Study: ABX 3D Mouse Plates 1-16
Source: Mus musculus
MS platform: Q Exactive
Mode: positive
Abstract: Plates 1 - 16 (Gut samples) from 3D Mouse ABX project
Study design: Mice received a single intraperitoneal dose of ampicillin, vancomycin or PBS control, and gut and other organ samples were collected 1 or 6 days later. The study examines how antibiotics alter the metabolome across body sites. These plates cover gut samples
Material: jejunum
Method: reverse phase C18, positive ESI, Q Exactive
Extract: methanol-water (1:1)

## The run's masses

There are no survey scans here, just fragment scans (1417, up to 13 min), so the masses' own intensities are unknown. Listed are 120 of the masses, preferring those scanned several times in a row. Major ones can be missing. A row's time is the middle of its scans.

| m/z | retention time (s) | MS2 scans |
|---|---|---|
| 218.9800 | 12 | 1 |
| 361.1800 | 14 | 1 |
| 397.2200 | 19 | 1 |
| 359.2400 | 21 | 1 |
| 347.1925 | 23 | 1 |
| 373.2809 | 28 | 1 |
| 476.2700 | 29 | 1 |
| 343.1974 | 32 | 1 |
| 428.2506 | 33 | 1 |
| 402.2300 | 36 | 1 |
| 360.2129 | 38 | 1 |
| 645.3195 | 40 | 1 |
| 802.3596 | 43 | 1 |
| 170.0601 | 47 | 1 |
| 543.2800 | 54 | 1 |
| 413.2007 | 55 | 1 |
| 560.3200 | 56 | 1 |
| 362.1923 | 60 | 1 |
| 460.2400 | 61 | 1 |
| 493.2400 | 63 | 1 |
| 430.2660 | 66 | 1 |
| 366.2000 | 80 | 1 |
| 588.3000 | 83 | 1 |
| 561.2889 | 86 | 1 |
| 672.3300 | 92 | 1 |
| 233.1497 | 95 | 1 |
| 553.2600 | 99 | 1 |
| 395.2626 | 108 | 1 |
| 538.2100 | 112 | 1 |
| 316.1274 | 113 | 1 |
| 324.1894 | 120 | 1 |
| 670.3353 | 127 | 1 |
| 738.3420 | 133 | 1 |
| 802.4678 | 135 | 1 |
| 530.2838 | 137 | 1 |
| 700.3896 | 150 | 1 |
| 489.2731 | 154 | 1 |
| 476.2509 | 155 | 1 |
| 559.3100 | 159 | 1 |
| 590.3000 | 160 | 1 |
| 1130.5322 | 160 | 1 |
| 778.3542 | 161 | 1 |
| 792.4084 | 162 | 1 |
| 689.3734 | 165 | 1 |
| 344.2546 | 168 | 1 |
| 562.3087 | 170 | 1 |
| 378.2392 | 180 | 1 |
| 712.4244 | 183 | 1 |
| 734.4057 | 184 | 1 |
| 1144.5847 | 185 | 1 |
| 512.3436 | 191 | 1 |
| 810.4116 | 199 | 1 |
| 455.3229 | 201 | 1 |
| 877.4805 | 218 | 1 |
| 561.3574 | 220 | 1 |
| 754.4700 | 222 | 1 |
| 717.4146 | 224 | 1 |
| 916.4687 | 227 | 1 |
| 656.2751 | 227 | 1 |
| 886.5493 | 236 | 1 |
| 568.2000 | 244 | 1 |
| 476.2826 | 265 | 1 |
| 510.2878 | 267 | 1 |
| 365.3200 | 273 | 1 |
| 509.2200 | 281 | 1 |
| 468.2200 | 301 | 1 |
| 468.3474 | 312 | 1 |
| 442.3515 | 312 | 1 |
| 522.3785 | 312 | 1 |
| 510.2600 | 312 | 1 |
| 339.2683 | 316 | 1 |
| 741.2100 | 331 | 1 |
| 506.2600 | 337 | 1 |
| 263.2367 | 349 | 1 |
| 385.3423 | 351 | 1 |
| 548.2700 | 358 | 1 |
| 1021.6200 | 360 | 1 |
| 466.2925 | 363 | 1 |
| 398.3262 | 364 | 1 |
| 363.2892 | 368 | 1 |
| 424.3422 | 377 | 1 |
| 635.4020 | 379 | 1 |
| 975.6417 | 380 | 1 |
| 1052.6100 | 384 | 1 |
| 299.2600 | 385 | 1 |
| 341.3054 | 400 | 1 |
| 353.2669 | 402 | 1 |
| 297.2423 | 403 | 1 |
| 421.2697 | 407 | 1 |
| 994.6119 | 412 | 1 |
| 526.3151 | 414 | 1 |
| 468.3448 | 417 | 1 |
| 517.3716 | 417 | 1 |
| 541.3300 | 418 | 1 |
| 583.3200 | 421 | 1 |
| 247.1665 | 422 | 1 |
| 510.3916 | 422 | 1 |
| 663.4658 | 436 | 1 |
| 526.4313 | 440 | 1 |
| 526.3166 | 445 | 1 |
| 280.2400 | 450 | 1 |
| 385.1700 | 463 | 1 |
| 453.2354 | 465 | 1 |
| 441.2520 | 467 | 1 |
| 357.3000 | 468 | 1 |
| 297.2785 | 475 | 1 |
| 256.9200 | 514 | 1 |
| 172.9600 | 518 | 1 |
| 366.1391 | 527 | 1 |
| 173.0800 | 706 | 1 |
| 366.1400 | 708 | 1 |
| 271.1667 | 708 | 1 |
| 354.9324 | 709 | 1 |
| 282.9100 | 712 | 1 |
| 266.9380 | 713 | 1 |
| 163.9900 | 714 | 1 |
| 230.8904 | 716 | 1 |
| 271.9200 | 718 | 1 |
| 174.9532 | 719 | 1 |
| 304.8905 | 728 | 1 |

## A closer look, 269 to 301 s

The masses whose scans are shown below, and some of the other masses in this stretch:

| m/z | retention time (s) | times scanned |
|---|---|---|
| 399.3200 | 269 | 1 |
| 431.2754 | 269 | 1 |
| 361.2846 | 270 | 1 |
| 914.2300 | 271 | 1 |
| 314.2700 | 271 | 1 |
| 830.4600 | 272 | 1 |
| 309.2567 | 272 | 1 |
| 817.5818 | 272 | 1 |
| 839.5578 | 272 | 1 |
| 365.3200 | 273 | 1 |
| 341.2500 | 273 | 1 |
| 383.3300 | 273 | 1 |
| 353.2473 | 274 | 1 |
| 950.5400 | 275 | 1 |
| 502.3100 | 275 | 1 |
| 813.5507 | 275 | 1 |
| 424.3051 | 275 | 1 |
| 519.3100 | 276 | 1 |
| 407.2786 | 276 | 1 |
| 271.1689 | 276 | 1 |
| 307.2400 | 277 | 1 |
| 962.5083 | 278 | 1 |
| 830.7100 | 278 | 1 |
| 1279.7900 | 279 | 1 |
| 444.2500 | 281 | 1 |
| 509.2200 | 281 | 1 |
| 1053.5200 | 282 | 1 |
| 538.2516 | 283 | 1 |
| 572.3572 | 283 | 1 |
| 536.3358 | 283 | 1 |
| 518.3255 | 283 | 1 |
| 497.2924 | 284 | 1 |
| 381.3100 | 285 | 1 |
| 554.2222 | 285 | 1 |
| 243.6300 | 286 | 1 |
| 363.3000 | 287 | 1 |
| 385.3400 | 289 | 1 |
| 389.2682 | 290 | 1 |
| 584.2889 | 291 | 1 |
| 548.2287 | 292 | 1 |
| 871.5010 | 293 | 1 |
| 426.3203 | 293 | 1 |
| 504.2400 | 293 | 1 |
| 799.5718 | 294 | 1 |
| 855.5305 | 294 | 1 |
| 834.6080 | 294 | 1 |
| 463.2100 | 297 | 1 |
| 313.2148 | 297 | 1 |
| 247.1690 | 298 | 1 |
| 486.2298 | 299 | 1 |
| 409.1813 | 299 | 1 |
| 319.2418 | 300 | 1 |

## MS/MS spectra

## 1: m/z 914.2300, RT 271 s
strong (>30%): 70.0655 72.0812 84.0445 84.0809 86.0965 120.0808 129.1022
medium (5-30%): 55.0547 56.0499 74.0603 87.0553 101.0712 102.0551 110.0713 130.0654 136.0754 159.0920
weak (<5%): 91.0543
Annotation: Fragments with one fitting formula: 159.0920 C10H11N2+, 130.0654 C9H8N+, 120.0808 C8H10N+, 110.0713 C5H8N3+, 102.0551 C4H8NO2+, 101.0712 C4H9N2O+, 87.0553 C3H7N2O+, 86.0965 C5H12N+, 84.0809 C5H10N+, 84.0445 C4H6NO+, 74.0603 C3H8NO+, 72.0812 C4H10N+, 70.0655 C4H8N+, 56.0499 C3H6N+, 55.0547 C4H7+. Possible markers: 159.0920 (tryptophan immonium), 120.0808 (phenylalanine immonium), 110.0713 (histidine immonium).

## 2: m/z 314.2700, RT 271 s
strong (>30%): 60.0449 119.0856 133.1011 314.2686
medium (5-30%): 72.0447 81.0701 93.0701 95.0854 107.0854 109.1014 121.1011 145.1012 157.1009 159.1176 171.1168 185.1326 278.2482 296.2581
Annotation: Composition C18H36NO3+; not identified further.
Peaks:
  60.0449 C2H6NO+
  72.0447 C3H6NO+
  81.0701 C6H9+
  93.0701 C7H9+
  95.0854 C7H11+
  107.0854 C8H11+
  109.1014 C8H13+
  119.0856 C9H11+
  121.1011 C9H13+
  133.1011 C10H13+
  145.1012 C11H13+
  157.1009 C12H13+
  159.1176 C12H15+
  171.1168 C13H15+
  278.2482 C18H32NO+ (2 H2O lost)
  296.2581 C18H34NO2+ (H2O lost)
  314.2686 precursor
Chance of each structure for C18H35NO3 [M+H]+:
  12-[5-hydroxy-6-(hydroxymethyl)piperidin-2-yl]dodecan-2-one, CC(=O)CCCCCCCCCCC1CCC(O)C(CO)N1 0.10
  Prosopinine, CCC(=O)CCCCCCCCCC1CCC(O)C(CO)N1 0.07
  not listed 0.83

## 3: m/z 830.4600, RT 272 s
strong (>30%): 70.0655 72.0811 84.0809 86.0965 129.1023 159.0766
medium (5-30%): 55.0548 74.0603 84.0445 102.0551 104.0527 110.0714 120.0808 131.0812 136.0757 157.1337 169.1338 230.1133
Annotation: Fragments with one fitting formula: 169.1338 C9H17N2O+, 159.0766 C6H11N2O3+, 157.1337 C8H17N2O+, 136.0757 C8H10NO+, 131.0812 C5H11N2O2+, 120.0808 C8H10N+, 110.0714 C5H8N3+, 102.0551 C4H8NO2+, 86.0965 C5H12N+, 84.0809 C5H10N+, 84.0445 C4H6NO+, 74.0603 C3H8NO+, 72.0811 C4H10N+, 70.0655 C4H8N+, 55.0548 C4H7+. Possible markers: 136.0757 (tyrosine immonium), 120.0808 (phenylalanine immonium), 110.0714 (histidine immonium).

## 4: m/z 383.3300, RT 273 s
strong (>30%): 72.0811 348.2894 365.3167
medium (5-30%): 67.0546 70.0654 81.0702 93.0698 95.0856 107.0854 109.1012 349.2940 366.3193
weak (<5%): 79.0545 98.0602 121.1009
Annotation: Fragments with one fitting formula: 109.1012 C8H13+, 107.0854 C8H11+, 95.0856 C7H11+, 93.0698 C7H9+, 81.0702 C6H9+, 72.0811 C4H10N+, 70.0654 C4H8N+, 67.0546 C5H7+. Possible markers: 70.0654 (proline immonium).

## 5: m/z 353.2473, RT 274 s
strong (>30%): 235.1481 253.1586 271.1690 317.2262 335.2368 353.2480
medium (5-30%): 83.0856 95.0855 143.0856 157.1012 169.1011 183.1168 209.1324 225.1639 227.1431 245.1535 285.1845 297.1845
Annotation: Composition C24H33O2+; not identified further. Likely class: Steroids and steroid derivatives.
Peaks:
  83.0856 C6H11+
  95.0855 C7H11+
  143.0856 C11H11+
  157.1012 C12H13+
  169.1011 C13H13+
  183.1168 C14H15+
  209.1324 C16H17+
  225.1639 C17H21+
  227.1431 C16H19O+
  235.1481 C18H19+
  245.1535 C16H21O2+
  253.1586 C18H21O+
  271.1690 C18H23O2+ (C6H10 lost)
  285.1845 C19H25O2+ (C5H8 lost)
  297.1845 C20H25O2+ (C4H8 lost)
  317.2262 C24H29+ (2 H2O lost)
  335.2368 C24H31O+ (H2O lost)
  353.2480 precursor

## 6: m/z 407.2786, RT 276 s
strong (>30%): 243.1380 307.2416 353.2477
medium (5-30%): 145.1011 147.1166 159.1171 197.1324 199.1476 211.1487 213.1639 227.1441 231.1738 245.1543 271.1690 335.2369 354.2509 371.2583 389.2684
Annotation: Putatively 3-alpha-7-beta-12-keto (C24H38O5, [M+H]+): CC(CCC(=O)O)C1CCC2C3C(O)CC4CC(O)CCC4(C)C3CC(=O)C12C. Compound class: Lipids and lipid-like molecules > Steroids and steroid derivatives.
Peaks:
  145.1011 C11H13+
  147.1166 C11H15+
  159.1171 C12H15+
  197.1324 C15H17+
  199.1476 C15H19+
  211.1487 C16H19+
  213.1639 C16H21+
  231.1738 C16H23O+
  245.1543 C16H21O2+
  307.2416 C23H31+
  335.2369 C24H31O+
  353.2477 C24H33O2+ (3 H2O lost)
  371.2583 C24H35O3+ (2 H2O lost)
  389.2684 C24H37O4+ (H2O lost)

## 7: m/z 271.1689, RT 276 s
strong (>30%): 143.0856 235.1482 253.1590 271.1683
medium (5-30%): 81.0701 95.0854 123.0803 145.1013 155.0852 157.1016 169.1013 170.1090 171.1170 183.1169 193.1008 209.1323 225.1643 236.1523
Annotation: Composition C18H23O2+; not identified further.
Peaks:
  81.0701 C6H9+
  95.0854 C7H11+
  123.0803 C8H11O+
  143.0856 C11H11+
  145.1013 C11H13+
  155.0852 C12H11+
  157.1016 C12H13+
  169.1013 C13H13+
  170.1090 C13H14+•
  171.1170 C13H15+
  183.1169 C14H15+ (C4H8O2 lost)
  193.1008 C15H13+
  209.1323 C16H17+ (C2H6O2 lost)
  225.1643 C17H21+ (CH2O2 lost)
  235.1482 C18H19+ (2 H2O lost)
  253.1590 C18H21O+ (H2O lost)
  271.1683 precursor

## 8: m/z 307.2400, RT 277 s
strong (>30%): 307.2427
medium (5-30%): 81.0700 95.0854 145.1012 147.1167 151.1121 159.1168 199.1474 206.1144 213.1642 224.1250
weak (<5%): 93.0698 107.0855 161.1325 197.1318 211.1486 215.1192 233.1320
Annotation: Fragments with one fitting formula: 161.1325 C12H17+, 159.1168 C12H15+, 151.1121 C10H15O+, 147.1167 C11H15+, 145.1012 C11H13+, 107.0855 C8H11+, 95.0854 C7H11+, 93.0698 C7H9+, 81.0700 C6H9+.

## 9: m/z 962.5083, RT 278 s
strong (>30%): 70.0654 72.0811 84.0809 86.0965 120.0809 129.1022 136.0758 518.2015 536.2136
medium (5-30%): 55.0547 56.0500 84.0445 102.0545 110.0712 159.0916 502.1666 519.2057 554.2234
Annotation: Fragments with one fitting formula: 159.0916 C10H11N2+, 136.0758 C8H10NO+, 120.0809 C8H10N+, 110.0712 C5H8N3+, 102.0545 C4H8NO2+, 86.0965 C5H12N+, 84.0809 C5H10N+, 84.0445 C4H6NO+, 72.0811 C4H10N+, 70.0654 C4H8N+, 56.0500 C3H6N+, 55.0547 C4H7+. Possible markers: 136.0758 (tyrosine immonium), 120.0809 (phenylalanine immonium), 110.0712 (histidine immonium).

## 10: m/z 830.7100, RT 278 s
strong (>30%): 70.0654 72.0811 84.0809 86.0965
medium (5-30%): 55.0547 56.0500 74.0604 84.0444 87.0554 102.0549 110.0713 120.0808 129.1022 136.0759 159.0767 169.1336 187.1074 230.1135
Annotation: Fragments with one fitting formula: 169.1336 C9H17N2O+, 159.0767 C6H11N2O3+, 136.0759 C8H10NO+, 120.0808 C8H10N+, 110.0713 C5H8N3+, 102.0549 C4H8NO2+, 87.0554 C3H7N2O+, 86.0965 C5H12N+, 84.0809 C5H10N+, 84.0444 C4H6NO+, 74.0604 C3H8NO+, 72.0811 C4H10N+, 70.0654 C4H8N+, 56.0500 C3H6N+, 55.0547 C4H7+. Possible markers: 120.0808 (phenylalanine immonium), 86.0965 (leucine or isoleucine immonium), 84.0809 (lysine or pipecolate immonium).

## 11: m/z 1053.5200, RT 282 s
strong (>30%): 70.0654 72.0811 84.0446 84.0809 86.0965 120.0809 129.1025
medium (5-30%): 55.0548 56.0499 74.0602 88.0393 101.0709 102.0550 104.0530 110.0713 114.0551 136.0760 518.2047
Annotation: Fragments with one fitting formula: 136.0760 C8H10NO+, 120.0809 C8H10N+, 114.0551 C5H8NO2+, 110.0713 C5H8N3+, 102.0550 C4H8NO2+, 101.0709 C4H9N2O+, 88.0393 C3H6NO2+, 86.0965 C5H12N+, 84.0809 C5H10N+, 84.0446 C4H6NO+, 74.0602 C3H8NO+, 72.0811 C4H10N+, 70.0654 C4H8N+, 56.0499 C3H6N+, 55.0548 C4H7+. Possible markers: 136.0760 (tyrosine immonium), 120.0809 (phenylalanine immonium), 86.0965 (leucine or isoleucine immonium).

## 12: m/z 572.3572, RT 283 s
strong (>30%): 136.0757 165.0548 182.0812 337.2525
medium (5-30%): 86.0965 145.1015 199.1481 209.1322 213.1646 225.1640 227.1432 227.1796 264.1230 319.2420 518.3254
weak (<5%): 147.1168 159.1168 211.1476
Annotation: [M+H]+, C33H49NO7, OC1CCC2(C)C(C1)CC(O)C1C2CC(O)C2(C)C(C(C)CCC(=O)NC(Cc3ccc(O)cc3)C(=O)O)CCC12, Tyr-CA [level 2].
Peaks:
  136.0757 C8H10NO+ tyrosine immonium
  145.1015 C11H13+
  147.1168 C11H15+
  159.1168 C12H15+
  165.0548 C9H9O3+
  182.0812 C9H12NO3+
  199.1481 C15H19+
  209.1322 C16H17+
  211.1476 C16H19+
  213.1646 C16H21+
  225.1640 C17H21+
  227.1432 C16H19O+
  227.1796 C17H23+
  264.1230 C14H18NO4+
  319.2420 C24H31+
  337.2525 C24H33O+
  518.3254 C33H44NO4+ (3 H2O lost)

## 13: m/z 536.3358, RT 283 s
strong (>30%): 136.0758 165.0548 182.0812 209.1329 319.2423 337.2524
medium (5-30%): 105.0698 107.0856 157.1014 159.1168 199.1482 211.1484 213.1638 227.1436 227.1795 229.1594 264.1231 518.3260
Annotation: Elutes with scan 12, and the two masses fit one molecule, C33H49NO7, as [M+H]+ there and [M+H-2H2O]+ here. Putatively Tyr-CA (C33H49NO7, [M+H-2H2O]+): CC(CCC(=O)NC(Cc1ccc(O)cc1)C(=O)O)C1CCC2C3C(O)CC4CC(O)CCC4(C)C3CC(O)C12C Isomers are not excluded.
Peaks:
  136.0758 C8H10NO+ tyrosine immonium
  157.1014 C12H13+
  159.1168 C12H15+
  165.0548 C9H9O3+
  182.0812 C9H12NO3+
  199.1482 C15H19+
  209.1329 C16H17+
  211.1484 C16H19+
  213.1638 C16H21+
  227.1436 C16H19O+
  227.1795 C17H23+
  229.1594 C16H21O+
  264.1231 C14H18NO4+
  319.2423 C24H31+
  337.2524 C24H33O+
  518.3260 C33H44NO4+ (H2O lost)

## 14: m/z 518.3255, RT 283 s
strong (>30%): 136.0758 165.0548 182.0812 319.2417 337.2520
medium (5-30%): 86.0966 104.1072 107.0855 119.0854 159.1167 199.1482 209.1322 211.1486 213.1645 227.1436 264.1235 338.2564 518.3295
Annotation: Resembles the [M+H-2H2O]+ spectrum of Tyr-DCA (CC(CCC(=O)NC(Cc1ccc(O)cc1)C(=O)O)C1CCC2C3CCC4CC(O)CCC4(C)C3CC(O)C12C, m/z 520.3421); the precursor differs by -H2. Ion formula C33H44NO4+. Treat the relationship as a lead only.
Peaks:
  107.0855 C8H11+
  119.0854 C9H11+
  136.0758 C8H10NO+
  159.1167 C12H15+
  165.0548 C9H9O3+
  182.0812 C9H12NO3+
  199.1482 C15H19+
  209.1322 C16H17+
  211.1486 C16H19+
  213.1645 C16H21+
  227.1436 C16H19O+
  264.1235 C14H18NO4+
  319.2417 C24H31+
  337.2520 C24H33O+
  518.3295 precursor

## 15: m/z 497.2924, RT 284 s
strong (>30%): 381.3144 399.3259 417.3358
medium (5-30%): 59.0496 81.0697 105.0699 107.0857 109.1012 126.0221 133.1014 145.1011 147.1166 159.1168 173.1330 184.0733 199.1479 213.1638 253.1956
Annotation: Composition C27H45O6S+; not identified further. Likely class: Steroids and steroid derivatives.
Peaks:
  59.0496 C3H7O+
  81.0697 C6H9+
  105.0699 C8H9+
  107.0857 C8H11+
  109.1012 C8H13+
  133.1014 C10H13+
  145.1011 C11H13+
  147.1166 C11H15+
  159.1168 C12H15+
  173.1330 C13H17+
  199.1479 C15H19+
  213.1638 C16H21+
  253.1956 C19H25+
  399.3259 C27H43O2+ (H2O4S lost)
  417.3358 C27H45O3+ (SO3 lost)

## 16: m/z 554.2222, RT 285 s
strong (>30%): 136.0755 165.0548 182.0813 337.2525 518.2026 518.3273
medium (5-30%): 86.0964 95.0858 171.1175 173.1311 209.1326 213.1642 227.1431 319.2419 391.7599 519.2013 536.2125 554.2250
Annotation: Candidate ion formulas, none certain: C26H36NO12+, score 0.85. Under C26H36NO12+: assigned ions: 536.2125 C26H34NO11+, 518.2026 C26H32NO10+, 227.1431 C16H19O+, 213.1642 C16H21+, 209.1326 C16H17+, 182.0813 C9H12NO3+, 171.1175 C13H15+, 165.0548 C9H9O3+, 136.0755 C8H10NO+, 95.0858 C7H11+, 86.0964 C5H12N+. Neutral losses: H2O to 536.2125, 2 H2O to 518.2026.

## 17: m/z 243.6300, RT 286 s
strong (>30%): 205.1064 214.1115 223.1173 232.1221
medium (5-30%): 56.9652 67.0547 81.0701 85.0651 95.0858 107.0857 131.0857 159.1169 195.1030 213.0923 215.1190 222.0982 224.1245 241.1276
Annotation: Unknown.

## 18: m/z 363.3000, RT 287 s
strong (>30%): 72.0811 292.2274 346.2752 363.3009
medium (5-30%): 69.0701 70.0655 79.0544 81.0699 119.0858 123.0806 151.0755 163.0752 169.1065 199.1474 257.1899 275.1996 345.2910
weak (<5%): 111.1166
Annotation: Composition C22H39N2O2+; not identified further.
Peaks:
  69.0701 C5H9+
  70.0655 C4H8N+
  72.0811 C4H10N+
  79.0544 C6H7+
  81.0699 C6H9+
  111.1166 C8H15+
  119.0858 C9H11+
  123.0806 C8H11O+
  151.0755 C9H11O2+
  163.0752 C10H11O2+
  199.1474 C15H19+
  275.1996 C18H27O2+ (C4H12N2 lost)
  292.2274 C18H30NO2+ (C4H9N lost)
  345.2910 C22H37N2O+ (H2O lost)
  346.2752 C22H36NO2+ (NH3 lost)
  363.3009 precursor

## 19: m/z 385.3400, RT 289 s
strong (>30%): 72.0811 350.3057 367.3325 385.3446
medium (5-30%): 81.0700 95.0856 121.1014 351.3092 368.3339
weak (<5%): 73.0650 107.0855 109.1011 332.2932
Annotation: Likely formula C22H44N2O3 ([M+H]+, ion C22H45N2O3+).
Peaks:
  72.0811 C4H10N+
  81.0700 C6H9+
  95.0856 C7H11+
  109.1011 C8H13+
  121.1014 C9H13+
  350.3057 C22H40NO2+ (H2O + NH3 lost)
  367.3325 C22H43N2O2+ (H2O lost)
  385.3446 precursor

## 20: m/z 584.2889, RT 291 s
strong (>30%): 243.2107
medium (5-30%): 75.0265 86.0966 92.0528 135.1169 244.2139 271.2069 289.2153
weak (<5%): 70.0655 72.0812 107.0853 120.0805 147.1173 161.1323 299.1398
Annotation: Candidate ion formulas, none certain: C29H46NO9S+, score 0.26. Fragments with one fitting formula: 135.1169 C10H15+, 86.0966 C5H12N+.

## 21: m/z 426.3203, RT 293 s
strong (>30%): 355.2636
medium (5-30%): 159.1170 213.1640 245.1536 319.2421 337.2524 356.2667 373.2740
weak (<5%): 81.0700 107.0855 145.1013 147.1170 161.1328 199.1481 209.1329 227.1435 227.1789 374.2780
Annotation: Putatively cholic acid (C24H40O5, [M+NH4]+): CC(CCC(=O)O)C1CCC2C3C(O)CC4CC(O)CCC4(C)C3CC(O)C12C.
Peaks:
  81.0700 C6H9+
  107.0855 C8H11+
  145.1013 C11H13+
  147.1170 C11H15+
  159.1170 C12H15+
  161.1328 C12H17+
  199.1481 C15H19+
  209.1329 C16H17+
  213.1640 C16H21+
  227.1435 C16H19O+
  227.1789 C17H23+
  337.2524 C24H33O+
  355.2636 C24H35O2+
  373.2740 C24H37O3+ (2 H2O + NH3 lost)

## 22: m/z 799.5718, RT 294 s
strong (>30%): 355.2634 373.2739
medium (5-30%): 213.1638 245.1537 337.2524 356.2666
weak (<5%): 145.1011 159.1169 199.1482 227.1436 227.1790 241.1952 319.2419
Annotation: Composition C48H79O9+; not identified further. Another ion of the same compound would help confirm this.
Peaks:
  159.1169 C12H15+
  213.1638 C16H21+
  245.1537 C16H21O2+
  319.2419 C24H31+
  337.2524 C24H33O+
  355.2634 C24H35O2+
  373.2739 C24H37O3+

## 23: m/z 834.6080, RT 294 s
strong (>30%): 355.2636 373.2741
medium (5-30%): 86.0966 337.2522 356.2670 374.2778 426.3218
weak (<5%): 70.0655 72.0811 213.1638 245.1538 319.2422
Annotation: Appears at about the same time as scan 21, and the two masses fit one molecule, C24H40O5, as [M+NH4]+ there and [2M+NH4]+ here. So this ion is probably C48H84NO10+.
Peaks:
  245.1538 C16H21O2+
  337.2522 C24H33O+
  355.2636 C24H35O2+
  373.2741 C24H37O3+
  426.3218 C24H44NO5+

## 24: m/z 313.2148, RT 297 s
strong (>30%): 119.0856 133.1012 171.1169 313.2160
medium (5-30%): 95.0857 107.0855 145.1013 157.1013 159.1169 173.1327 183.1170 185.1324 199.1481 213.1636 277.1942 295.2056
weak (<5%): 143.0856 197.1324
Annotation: Ion formula probably C21H29O2+.
Peaks:
  95.0857 C7H11+
  107.0855 C8H11+
  119.0856 C9H11+
  133.1012 C10H13+
  143.0856 C11H11+
  145.1013 C11H13+
  157.1013 C12H13+
  159.1169 C12H15+
  171.1169 C13H15+
  173.1327 C13H17+
  183.1170 C14H15+
  185.1324 C14H17+
  197.1324 C15H17+
  199.1481 C15H19+
  213.1636 C16H21+
  277.1942 C21H25+ (2 H2O lost)
  295.2056 C21H27O+ (H2O lost)
  313.2160 precursor

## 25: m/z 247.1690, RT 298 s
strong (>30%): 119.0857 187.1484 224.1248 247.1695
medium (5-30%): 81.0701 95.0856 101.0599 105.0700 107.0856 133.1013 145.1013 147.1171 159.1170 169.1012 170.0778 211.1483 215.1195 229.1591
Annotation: Composition C16H23O2+; not identified further.
Peaks:
  81.0701 C6H9+
  95.0856 C7H11+
  101.0599 C5H9O2+
  105.0700 C8H9+
  107.0856 C8H11+
  119.0857 C9H11+
  133.1013 C10H13+
  145.1013 C11H13+
  147.1171 C11H15+
  159.1170 C12H15+ (C4H8O2 lost)
  169.1012 C13H13+
  187.1484 C14H19+ (C2H4O2 lost)
  211.1483 C16H19+ (2 H2O lost)
  229.1591 C16H21O+ (H2O lost)
  247.1695 precursor

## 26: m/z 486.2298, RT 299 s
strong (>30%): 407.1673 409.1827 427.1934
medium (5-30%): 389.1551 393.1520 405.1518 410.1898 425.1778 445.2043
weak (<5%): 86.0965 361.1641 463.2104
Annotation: Candidate ion formulas, none certain: C18H36N3O12+, score 0.14.

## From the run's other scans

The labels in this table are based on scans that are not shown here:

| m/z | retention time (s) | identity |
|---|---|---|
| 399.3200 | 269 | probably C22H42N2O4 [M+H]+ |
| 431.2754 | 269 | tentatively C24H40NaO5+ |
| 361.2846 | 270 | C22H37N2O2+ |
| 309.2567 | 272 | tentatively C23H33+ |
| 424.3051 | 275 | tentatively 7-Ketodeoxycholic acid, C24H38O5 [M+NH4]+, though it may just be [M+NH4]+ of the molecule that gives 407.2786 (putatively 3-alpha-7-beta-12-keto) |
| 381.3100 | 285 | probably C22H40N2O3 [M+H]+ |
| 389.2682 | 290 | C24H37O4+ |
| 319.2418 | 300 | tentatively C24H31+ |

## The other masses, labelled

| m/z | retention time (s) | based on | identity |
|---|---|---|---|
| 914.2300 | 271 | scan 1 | not assigned |
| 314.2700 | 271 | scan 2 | C18H36NO3+ |
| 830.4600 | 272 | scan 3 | not assigned |
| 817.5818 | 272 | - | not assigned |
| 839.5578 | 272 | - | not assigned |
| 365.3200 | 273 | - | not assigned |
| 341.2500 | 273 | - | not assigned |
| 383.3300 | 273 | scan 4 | not assigned |
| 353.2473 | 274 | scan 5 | C24H33O2+ |
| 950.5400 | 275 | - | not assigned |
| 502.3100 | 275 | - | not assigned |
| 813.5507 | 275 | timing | probably [2M+H]+ of the molecule that gives 407.2786 (putatively 3-alpha-7-beta-12-keto) |
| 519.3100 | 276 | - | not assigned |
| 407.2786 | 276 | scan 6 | putatively 3-alpha-7-beta-12-keto, C24H38O5 [M+H]+ |
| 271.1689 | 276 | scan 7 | C18H23O2+ |
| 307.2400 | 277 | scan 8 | not assigned |
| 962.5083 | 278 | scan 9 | not assigned |
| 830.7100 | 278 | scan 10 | not assigned |
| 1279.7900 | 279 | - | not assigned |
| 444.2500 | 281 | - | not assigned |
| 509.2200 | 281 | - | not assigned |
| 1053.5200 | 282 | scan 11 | not assigned |
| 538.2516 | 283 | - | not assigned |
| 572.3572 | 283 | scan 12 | putatively Tyr-CA, C33H49NO7 [M+H]+ |
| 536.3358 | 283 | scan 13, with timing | probably [M+H-2H2O]+ of the molecule that gives 572.3572 (putatively Tyr-CA) |
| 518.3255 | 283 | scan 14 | C33H44NO4+ |
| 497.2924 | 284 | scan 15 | C27H45O6S+ |
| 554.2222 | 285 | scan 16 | not assigned |
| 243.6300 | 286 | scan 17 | not assigned |
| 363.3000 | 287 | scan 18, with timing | probably [M+H-H2O]+ of the molecule that gives 381.3100 (C22H40N2O3) |
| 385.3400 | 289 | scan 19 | probably C22H44N2O3 [M+H]+ |
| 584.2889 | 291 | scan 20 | not assigned |
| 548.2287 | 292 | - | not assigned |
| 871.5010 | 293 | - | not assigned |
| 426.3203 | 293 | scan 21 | putatively cholic acid, C24H40O5 [M+NH4]+ |
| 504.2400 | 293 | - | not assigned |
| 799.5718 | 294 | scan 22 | probably C48H79O9+ |
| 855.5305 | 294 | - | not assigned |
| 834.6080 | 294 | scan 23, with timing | probably [2M+NH4]+ of the molecule that gives 426.3203 (putatively cholic acid) |
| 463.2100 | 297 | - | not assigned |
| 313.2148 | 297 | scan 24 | tentatively C21H29O2+ |
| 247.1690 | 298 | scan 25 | C16H23O2+ |
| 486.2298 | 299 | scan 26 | not assigned |
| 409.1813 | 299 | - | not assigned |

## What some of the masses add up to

- At 276 s, 2 masses probably come from one molecule, putatively 3-alpha-7-beta-12-keto (C24H38O5): 407.2786 [M+H]+ and 813.5507 [2M+H]+.
- At 283 s, 2 masses probably come from one molecule, putatively Tyr-CA (C33H49NO7): 572.3572 [M+H]+ and 536.3358 [M+H-2H2O]+.
- At 285 s, 2 masses probably come from one molecule, C22H40N2O3: 381.3100 [M+H]+ and 363.3000 [M+H-H2O]+.
- At 293 s, 2 masses probably come from one molecule, putatively cholic acid (C24H40O5): 426.3203 [M+NH4]+ and 834.6080 [2M+NH4]+.